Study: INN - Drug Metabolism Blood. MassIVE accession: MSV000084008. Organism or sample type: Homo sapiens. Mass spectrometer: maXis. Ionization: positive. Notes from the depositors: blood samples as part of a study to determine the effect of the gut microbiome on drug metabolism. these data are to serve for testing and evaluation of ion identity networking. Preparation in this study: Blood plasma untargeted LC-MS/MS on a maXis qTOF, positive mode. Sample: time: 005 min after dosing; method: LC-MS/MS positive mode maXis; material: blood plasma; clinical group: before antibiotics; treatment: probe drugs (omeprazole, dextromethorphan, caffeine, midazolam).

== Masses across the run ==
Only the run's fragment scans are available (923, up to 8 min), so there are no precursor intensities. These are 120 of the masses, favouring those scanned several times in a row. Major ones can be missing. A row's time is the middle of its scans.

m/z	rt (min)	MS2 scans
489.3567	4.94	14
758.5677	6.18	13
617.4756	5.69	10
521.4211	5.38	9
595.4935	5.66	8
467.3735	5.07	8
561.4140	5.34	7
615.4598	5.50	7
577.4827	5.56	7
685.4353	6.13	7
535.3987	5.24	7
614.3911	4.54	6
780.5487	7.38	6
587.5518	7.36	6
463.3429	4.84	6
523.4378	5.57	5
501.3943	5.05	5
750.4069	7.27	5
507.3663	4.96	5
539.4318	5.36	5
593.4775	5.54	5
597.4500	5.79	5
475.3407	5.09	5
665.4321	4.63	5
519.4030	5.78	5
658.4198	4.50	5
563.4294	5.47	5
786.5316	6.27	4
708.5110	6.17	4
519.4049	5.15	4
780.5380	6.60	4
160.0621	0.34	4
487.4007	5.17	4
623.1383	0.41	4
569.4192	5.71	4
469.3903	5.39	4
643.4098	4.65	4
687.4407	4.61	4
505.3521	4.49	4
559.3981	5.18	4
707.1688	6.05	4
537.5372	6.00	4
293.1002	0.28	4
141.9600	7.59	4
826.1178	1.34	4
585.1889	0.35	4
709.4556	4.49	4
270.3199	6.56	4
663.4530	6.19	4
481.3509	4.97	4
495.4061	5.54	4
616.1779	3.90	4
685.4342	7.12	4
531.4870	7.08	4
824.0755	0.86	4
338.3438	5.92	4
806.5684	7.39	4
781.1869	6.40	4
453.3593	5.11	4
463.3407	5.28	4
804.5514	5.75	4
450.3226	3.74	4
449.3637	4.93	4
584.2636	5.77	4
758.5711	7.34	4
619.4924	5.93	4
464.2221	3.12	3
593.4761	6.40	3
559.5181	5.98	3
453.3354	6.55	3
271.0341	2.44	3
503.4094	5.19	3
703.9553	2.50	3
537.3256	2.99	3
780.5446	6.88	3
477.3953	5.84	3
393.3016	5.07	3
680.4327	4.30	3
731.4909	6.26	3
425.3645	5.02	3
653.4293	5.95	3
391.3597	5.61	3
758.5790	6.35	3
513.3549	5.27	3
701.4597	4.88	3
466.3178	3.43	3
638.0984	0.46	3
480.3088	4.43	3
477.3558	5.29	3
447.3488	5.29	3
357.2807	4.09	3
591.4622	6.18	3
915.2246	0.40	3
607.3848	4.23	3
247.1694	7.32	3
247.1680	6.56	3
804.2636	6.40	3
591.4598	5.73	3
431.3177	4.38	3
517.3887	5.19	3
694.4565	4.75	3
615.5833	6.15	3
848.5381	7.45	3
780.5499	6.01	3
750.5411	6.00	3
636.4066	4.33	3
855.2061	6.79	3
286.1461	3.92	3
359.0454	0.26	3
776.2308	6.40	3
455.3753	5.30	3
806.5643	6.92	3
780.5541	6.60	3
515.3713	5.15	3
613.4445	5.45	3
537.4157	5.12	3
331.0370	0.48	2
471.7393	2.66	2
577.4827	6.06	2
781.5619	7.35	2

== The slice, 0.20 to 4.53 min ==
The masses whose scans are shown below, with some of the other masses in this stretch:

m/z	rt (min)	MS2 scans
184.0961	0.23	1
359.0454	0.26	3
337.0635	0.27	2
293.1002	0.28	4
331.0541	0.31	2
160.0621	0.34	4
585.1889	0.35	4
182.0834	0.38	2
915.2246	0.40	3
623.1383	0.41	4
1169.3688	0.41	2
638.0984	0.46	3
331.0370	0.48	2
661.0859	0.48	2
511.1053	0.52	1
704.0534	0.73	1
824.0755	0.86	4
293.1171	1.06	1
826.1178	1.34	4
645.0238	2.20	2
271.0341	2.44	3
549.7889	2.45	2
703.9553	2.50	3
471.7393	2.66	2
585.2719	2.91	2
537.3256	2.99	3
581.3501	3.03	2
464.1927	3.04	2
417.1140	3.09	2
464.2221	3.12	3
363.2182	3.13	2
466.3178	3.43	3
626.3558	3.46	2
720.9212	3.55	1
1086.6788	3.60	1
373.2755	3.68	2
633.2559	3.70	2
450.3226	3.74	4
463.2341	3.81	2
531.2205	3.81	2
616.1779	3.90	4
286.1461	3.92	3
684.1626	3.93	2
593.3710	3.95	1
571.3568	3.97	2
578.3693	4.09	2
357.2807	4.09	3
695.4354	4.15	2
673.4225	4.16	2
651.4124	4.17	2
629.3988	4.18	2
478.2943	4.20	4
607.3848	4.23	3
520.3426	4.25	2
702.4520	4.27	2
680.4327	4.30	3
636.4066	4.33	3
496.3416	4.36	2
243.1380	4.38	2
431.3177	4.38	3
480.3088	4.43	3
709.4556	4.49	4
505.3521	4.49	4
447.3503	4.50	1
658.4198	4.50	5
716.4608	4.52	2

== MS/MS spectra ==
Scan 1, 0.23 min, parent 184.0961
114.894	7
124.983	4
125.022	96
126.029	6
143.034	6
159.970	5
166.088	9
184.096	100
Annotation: Composition C7H15NNaO3+; not identified further.
Peak assignments: 125.022: C4H6NaO3+ loss of C3H9N; 184.096: C7H15NNaO3+ precursor
Ranked candidates for C7H16NO3 [M+Na]+: Carnitine, C[N+](C)(C)CC(O)CC(=O)O: 29%; other: 71%

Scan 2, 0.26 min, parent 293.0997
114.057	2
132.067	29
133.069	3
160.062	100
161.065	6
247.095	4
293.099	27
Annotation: [M+H]+ of EDTA (C10H16N2O8); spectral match. O=C(O)CN(CCN(CC(=O)O)CC(=O)O)CC(=O)O. (Organic acids and derivatives > Carboxylic acids and derivatives).
Peak assignments: 114.057: C5H8NO2+ loss of C5H9NO6; 132.067: C5H10NO3+ loss of C5H7NO5; 160.062: C6H10NO4+ from *CCN(CC(=O)O)CC(=O)O; 247.095: C9H15N2O6+ loss of CH2O2; 293.099: C10H17N2O8+ precursor

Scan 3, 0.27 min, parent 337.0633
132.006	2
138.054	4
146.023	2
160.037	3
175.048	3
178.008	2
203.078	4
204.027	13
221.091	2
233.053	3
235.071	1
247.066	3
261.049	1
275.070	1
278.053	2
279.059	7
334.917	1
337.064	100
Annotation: Elutes with scan 2, and the two masses fit one molecule, C10H16N2O8, as [M+H]+ there and [M+2Na-H]+ here. Without that clue: Formula candidates: C12H14N2NaO8+, score 0.22. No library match.

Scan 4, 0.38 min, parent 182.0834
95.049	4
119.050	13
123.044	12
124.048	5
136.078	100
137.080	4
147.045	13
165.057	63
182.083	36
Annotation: Tentative composition C9H12NO3+. A better scan would help confirm this.

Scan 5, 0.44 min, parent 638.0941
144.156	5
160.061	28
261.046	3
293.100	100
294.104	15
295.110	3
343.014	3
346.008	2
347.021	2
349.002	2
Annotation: Formula candidates: C26H24NO18+, score 0.09. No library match.

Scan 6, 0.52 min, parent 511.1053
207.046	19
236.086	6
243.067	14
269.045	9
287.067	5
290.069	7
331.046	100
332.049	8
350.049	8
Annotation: Formula candidates: C26H23O9S+, score 0.09. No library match.

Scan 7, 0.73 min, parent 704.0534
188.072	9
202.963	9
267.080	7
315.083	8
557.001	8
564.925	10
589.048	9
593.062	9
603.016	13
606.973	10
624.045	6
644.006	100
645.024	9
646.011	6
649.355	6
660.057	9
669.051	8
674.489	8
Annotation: Formula C18H20F3N3O23 ([M+H]+), rings plus double bonds: 9. No structure assigned.
Peak assignments: 660.057: C17H21F3N3O21+ loss of CO2

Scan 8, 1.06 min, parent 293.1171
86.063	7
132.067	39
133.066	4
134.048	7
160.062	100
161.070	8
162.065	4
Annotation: Formula candidates: C14H18ClN4O+, score 0.18; C11H21N2O5S+, score 0.08. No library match.

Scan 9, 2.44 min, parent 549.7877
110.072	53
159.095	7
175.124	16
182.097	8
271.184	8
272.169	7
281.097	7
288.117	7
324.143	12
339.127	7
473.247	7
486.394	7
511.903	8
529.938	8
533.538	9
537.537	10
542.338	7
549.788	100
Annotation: Formula: undetermined. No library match.

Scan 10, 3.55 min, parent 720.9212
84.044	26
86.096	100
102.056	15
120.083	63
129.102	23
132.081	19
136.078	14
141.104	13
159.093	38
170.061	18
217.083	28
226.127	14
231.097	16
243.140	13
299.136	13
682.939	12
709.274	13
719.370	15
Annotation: Low-mass fragments fit 141.104 C7H13N2O+, 102.056 C4H8NO2+, 86.096 C5H12N+. Often a marker: 86.096 (leucine or isoleucine immonium); isomers are possible. Formula: undetermined. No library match.

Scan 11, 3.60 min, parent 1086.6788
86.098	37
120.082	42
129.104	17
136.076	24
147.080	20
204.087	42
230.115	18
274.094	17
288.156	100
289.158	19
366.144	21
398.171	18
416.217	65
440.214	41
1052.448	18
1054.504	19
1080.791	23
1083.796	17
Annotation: Low-mass fragments fit 129.104 C6H13N2O+, 86.098 C5H12N+. Often a marker: 86.098 (leucine or isoleucine immonium); isomers are possible. Formula: undetermined. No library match.

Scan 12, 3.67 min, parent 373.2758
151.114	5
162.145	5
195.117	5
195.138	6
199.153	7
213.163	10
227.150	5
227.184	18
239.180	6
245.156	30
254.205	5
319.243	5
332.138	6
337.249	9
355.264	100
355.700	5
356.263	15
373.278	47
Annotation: C24H37O3+; most likely C24H36O3 as [M+H]+. No structure assigned. Likely class: Steroids and steroid derivatives.
Peak assignments: 195.117: C15H15+; 195.138: C12H19O2+ loss of C12H18O; 213.163: C16H21+ loss of C8H16O3; 239.180: C18H23+ loss of C6H14O3; 245.156: C16H21O2+ loss of C8H16O; 319.243: C24H31+ loss of 3 H2O; 337.249: C24H33O+ loss of 2 H2O; 355.264: C24H35O2+ loss of H2O; 373.278: C24H37O3+ precursor

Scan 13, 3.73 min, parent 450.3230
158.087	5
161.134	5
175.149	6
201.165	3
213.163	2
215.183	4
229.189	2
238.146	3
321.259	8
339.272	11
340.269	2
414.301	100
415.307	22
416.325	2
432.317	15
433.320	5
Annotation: Formula C26H43NO5, ion [M+H]+. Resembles Glycoursodeoxycholic acid (CC(CCC(=O)NCC(=O)O)C1CCC2C3C(O)CC4CC(O)CCC4(C)C3CCC12C) but not peak for peak; possibly an isomer. Ambiguous: Glycohyodeoxycholic acid (CC(CCC(=O)NCC(=O)O)C1CCC2C3CC(O)C4CC(O)CCC4(C)C3CCC12C) fits too. Compound class: Lipids and lipid-like molecules / Steroids and steroid derivatives.
Peak assignments: 201.165: C15H21+; 238.146: C13H20NO3+; 321.259: C24H33+; 339.272: C24H35O+; 414.301: C26H40NO3+ loss of 2 H2O

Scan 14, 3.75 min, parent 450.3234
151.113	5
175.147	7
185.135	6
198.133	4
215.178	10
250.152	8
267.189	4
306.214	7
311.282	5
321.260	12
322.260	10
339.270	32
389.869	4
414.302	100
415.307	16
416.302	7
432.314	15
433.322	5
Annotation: C26H43NO5, [M+H]+: Glycoursodeoxycholic acid or an isomer (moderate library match). CC(CCC(=O)NCC(=O)O)C1CCC2C3C(O)CC4CC(O)CCC4(C)C3CCC12C Alternative with the same formula: Glycohyodeoxycholic acid (CC(CCC(=O)NCC(=O)O)C1CCC2C3CC(O)C4CC(O)CCC4(C)C3CCC12C). Class: Steroids and steroid derivatives.
Peak assignments: 175.147: C13H19+; 185.135: C14H17+; 215.178: C16H23+; 322.260: C16H36NO5+ loss of C10H8; 339.270: C24H35O+; 414.302: C26H40NO3+ loss of 2 H2O; 432.314: C26H42NO4+ loss of H2O

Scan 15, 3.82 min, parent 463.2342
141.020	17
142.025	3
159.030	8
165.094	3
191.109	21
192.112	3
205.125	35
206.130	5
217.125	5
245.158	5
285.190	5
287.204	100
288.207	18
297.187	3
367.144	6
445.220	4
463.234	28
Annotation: Composition C25H35O8+; not identified further.
Peak assignments: 159.030: C6H7O5+; 287.204: C19H27O2+ loss of C6H8O6; 445.220: C25H33O7+ loss of H2O; 463.234: C25H35O8+ precursor

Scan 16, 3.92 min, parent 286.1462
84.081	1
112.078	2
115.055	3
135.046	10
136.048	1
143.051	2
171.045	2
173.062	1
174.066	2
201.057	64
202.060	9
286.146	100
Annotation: C17H19NO3, seen as [M+H]+. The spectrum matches Piperine, O=C(C=CC=Cc1ccc2c(c1)OCO2)N1CCCCC1 (MSI level 2). Class: Alkaloids and derivatives.
Peak assignments: 84.081: C5H10N+ tetrahydropyridinium (piperidine type); 112.078: C6H10NO+ from *C(=O)N1CCCCC1; 115.055: C9H7+ loss of C8H13NO3; 135.046: C8H7O2+ loss of C9H13NO; 171.045: C11H7O2+ loss of C6H13NO; 286.146: C17H20NO3+ precursor

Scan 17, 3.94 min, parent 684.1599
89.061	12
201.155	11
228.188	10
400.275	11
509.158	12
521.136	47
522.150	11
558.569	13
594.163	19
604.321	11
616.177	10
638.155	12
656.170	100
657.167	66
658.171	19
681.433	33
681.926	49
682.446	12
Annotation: Neutral losses: CO to 656.170, CH2O2 to 638.155. Low-mass fragments fit 89.061 C4H9O2+. Formula: undetermined. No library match.

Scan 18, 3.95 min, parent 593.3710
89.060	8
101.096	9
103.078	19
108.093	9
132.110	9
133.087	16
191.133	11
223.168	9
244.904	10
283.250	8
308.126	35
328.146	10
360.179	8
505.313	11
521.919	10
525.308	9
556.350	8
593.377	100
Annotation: Neutral losses: C5H8 to 525.308. Low-mass fragments fit 89.060 C4H9O2+. Often a marker: 89.060 (polyethylene glycol unit); isomers are possible. Formula: undetermined. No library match.

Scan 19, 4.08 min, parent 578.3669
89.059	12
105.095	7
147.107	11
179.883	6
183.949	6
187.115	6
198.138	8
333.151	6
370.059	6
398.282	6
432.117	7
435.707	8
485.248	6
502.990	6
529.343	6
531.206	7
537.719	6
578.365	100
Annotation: Low-mass fragments fit 89.059 C4H9O2+. Often a marker: 89.059 (polyethylene glycol unit); isomers are possible. Formula: undetermined. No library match.

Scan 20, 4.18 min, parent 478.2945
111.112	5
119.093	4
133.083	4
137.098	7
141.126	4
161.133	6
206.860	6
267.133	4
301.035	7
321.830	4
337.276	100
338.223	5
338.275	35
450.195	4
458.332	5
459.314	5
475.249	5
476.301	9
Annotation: Level 3: LPE 18:2 | C23H44NO7P | [M+H]+.
Peak assignments: 161.133: C12H17+; 337.276: C21H37O3+ loss of C2H8NO4P

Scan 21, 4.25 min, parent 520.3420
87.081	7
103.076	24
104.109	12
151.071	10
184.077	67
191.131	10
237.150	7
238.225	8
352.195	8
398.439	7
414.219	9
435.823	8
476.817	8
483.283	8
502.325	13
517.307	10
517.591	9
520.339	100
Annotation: Tentatively the lipid LPC 18:2 (C26H50NO7P, [M+H]+).
Peak assignments: 87.081: C5H11O+; 103.076: C5H11O2+; 104.109: C5H14NO+; 184.077: C12H10NO+; 237.150: C14H21O3+; 502.325: C26H49NO6P+ loss of H2O; 520.339: C26H51NO7P+ precursor

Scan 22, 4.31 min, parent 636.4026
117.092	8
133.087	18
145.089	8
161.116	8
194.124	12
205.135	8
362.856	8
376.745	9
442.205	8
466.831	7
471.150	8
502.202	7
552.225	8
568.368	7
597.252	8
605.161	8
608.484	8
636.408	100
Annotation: Formula: undetermined. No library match.

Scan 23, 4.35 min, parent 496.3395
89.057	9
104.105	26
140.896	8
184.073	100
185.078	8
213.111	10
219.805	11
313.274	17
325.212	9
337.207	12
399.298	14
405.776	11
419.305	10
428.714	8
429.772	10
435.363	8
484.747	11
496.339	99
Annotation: Composition C24H51NO7P+; not identified further. Likely class: Glycerophospholipids.
Peak assignments: 104.105: C5H14NO+; 184.073: C5H15NO4P+; 213.111: C11H17O4+; 313.274: C19H37O3+ loss of C5H14NO4P; 325.212: C15H34O5P+ loss of C9H17NO2; 496.339: C24H51NO7P+ precursor

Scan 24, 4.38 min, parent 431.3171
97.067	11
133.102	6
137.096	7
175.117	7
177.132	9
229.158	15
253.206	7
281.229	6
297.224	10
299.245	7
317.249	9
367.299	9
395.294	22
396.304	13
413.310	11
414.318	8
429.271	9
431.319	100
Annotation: Composition C27H43O4+; not identified further.
Peak assignments: 133.102: C10H13+; 137.096: C9H13O+; 229.158: C16H21O+; 281.229: C21H29+ loss of C6H14O4; 297.224: C21H29O+ loss of C6H14O3; 317.249: C21H33O2+ loss of C6H10O2; 367.299: C26H39O+ loss of CH2O2 + H2O; 395.294: C27H39O2+ loss of 2 H2O; 413.310: C27H41O3+ loss of H2O; 431.319: C27H43O4+ precursor

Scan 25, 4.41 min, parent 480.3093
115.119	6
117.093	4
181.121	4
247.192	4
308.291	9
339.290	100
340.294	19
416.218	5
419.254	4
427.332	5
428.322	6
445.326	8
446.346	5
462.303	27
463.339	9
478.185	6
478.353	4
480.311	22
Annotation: Lipid: LPE 18:1 (C23H46NO7P, [M+H]+).
Peak assignments: 247.192: C13H27O4+; 339.290: C21H39O3+ loss of C2H8NO4P; 419.254: C21H40O6P+ loss of C2H7NO; 462.303: C23H45NO6P+ loss of H2O; 480.311: C23H47NO7P+ precursor

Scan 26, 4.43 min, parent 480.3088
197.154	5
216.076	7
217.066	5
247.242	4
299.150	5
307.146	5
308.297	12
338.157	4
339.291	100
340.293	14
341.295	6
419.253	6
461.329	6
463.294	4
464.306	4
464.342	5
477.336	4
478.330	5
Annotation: [M+H]+ of LPE 18:1, C23H46NO7P (rule-based lipid annotation).
Peak assignments: 197.154: C12H21O2+; 308.297: C20H38NO+ loss of C3H9O6P; 339.291: C21H39O3+ loss of C2H8NO4P; 419.253: C21H40O6P+ loss of C2H7NO

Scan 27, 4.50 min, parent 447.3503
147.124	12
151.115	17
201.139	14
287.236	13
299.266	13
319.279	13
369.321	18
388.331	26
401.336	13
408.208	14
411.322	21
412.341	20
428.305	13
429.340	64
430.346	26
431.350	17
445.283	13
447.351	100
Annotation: Composition C28H47O4+; not identified further. A better scan would help confirm this.

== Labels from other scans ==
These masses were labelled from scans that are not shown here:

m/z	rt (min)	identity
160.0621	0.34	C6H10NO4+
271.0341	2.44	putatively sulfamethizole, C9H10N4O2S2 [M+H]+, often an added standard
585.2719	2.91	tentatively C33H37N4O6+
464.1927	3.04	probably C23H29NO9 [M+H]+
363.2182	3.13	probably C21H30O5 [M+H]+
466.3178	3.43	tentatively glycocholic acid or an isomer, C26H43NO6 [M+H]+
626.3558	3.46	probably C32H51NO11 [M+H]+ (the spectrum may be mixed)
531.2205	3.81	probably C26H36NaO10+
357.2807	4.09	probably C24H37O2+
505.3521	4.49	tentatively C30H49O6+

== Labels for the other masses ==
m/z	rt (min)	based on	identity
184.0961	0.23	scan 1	C7H15NNaO3+
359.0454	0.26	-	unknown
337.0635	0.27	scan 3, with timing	probably [M+2Na-H]+ of the molecule that gives 293.1002 (putatively EDTA), usually a lab contaminant
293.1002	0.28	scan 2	putatively EDTA, C10H16N2O8 [M+H]+, usually a lab contaminant
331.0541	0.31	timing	probably [M+K]+ of the molecule that gives 293.1002 (putatively EDTA), usually a lab contaminant
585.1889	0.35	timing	probably [2M+H]+ of the molecule that gives 293.1002 (putatively EDTA), usually a lab contaminant
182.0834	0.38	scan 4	tentatively C9H12NO3+
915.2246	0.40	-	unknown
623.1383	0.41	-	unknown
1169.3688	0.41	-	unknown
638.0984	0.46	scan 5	unknown
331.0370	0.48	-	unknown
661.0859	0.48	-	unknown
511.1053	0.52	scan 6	unknown
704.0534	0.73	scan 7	probably C18H20F3N3O23 [M+H]+
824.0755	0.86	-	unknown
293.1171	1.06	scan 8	unknown
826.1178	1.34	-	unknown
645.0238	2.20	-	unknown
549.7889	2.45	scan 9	unknown
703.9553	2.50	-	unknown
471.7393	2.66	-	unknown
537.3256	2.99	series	likely a PEG-type polymer or detergent, in a series 44.026 Da apart in neutral mass
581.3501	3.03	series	likely a PEG-type polymer or detergent, in a series 44.026 Da apart in neutral mass
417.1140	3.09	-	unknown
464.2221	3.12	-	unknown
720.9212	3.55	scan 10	unknown
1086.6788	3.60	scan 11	unknown
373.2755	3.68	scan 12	probably C24H36O3 [M+H]+
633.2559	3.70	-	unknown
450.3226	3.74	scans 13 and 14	tentatively Glycoursodeoxycholic acid or an isomer, C26H43NO5 [M+H]+
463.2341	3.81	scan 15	C25H35O8+
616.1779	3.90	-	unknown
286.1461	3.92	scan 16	putatively Piperine, C17H19NO3 [M+H]+
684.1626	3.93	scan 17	unknown
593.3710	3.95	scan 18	unknown
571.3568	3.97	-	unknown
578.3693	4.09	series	likely a PEG-type polymer or detergent, in a series 44.026 Da apart in neutral mass
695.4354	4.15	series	likely a PEG-type polymer or detergent, in a series 44.026 Da apart in neutral mass
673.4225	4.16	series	likely a PEG-type polymer or detergent, in a series 44.026 Da apart in neutral mass
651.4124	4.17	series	likely a PEG-type polymer or detergent, in a series 44.026 Da apart in neutral mass
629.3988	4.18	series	likely a PEG-type polymer or detergent, in a series 44.026 Da apart in neutral mass
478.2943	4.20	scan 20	LPE 18:2, C23H44NO7P [M+H]+
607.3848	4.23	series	likely a PEG-type polymer or detergent, in a series 44.026 Da apart in neutral mass
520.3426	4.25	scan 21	tentatively LPC 18:2, C26H50NO7P [M+H]+
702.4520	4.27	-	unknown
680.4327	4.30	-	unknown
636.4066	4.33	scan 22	unknown
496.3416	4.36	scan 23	C24H51NO7P+
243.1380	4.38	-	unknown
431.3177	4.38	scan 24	C27H43O4+
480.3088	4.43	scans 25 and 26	LPE 18:1, C23H46NO7P [M+H]+
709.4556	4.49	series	likely a PEG-type polymer or detergent, in a series 44.026 Da apart in neutral mass
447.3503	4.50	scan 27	probably C28H47O4+
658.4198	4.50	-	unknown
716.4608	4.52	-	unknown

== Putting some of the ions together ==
- At 0.28 min, 4 masses probably come from one molecule, putatively EDTA (C10H16N2O8), usually a lab contaminant: 293.1002 [M+H]+, 331.0541 [M+K]+, 337.0635 [M+2Na-H]+ and 585.1889 [2M+H]+.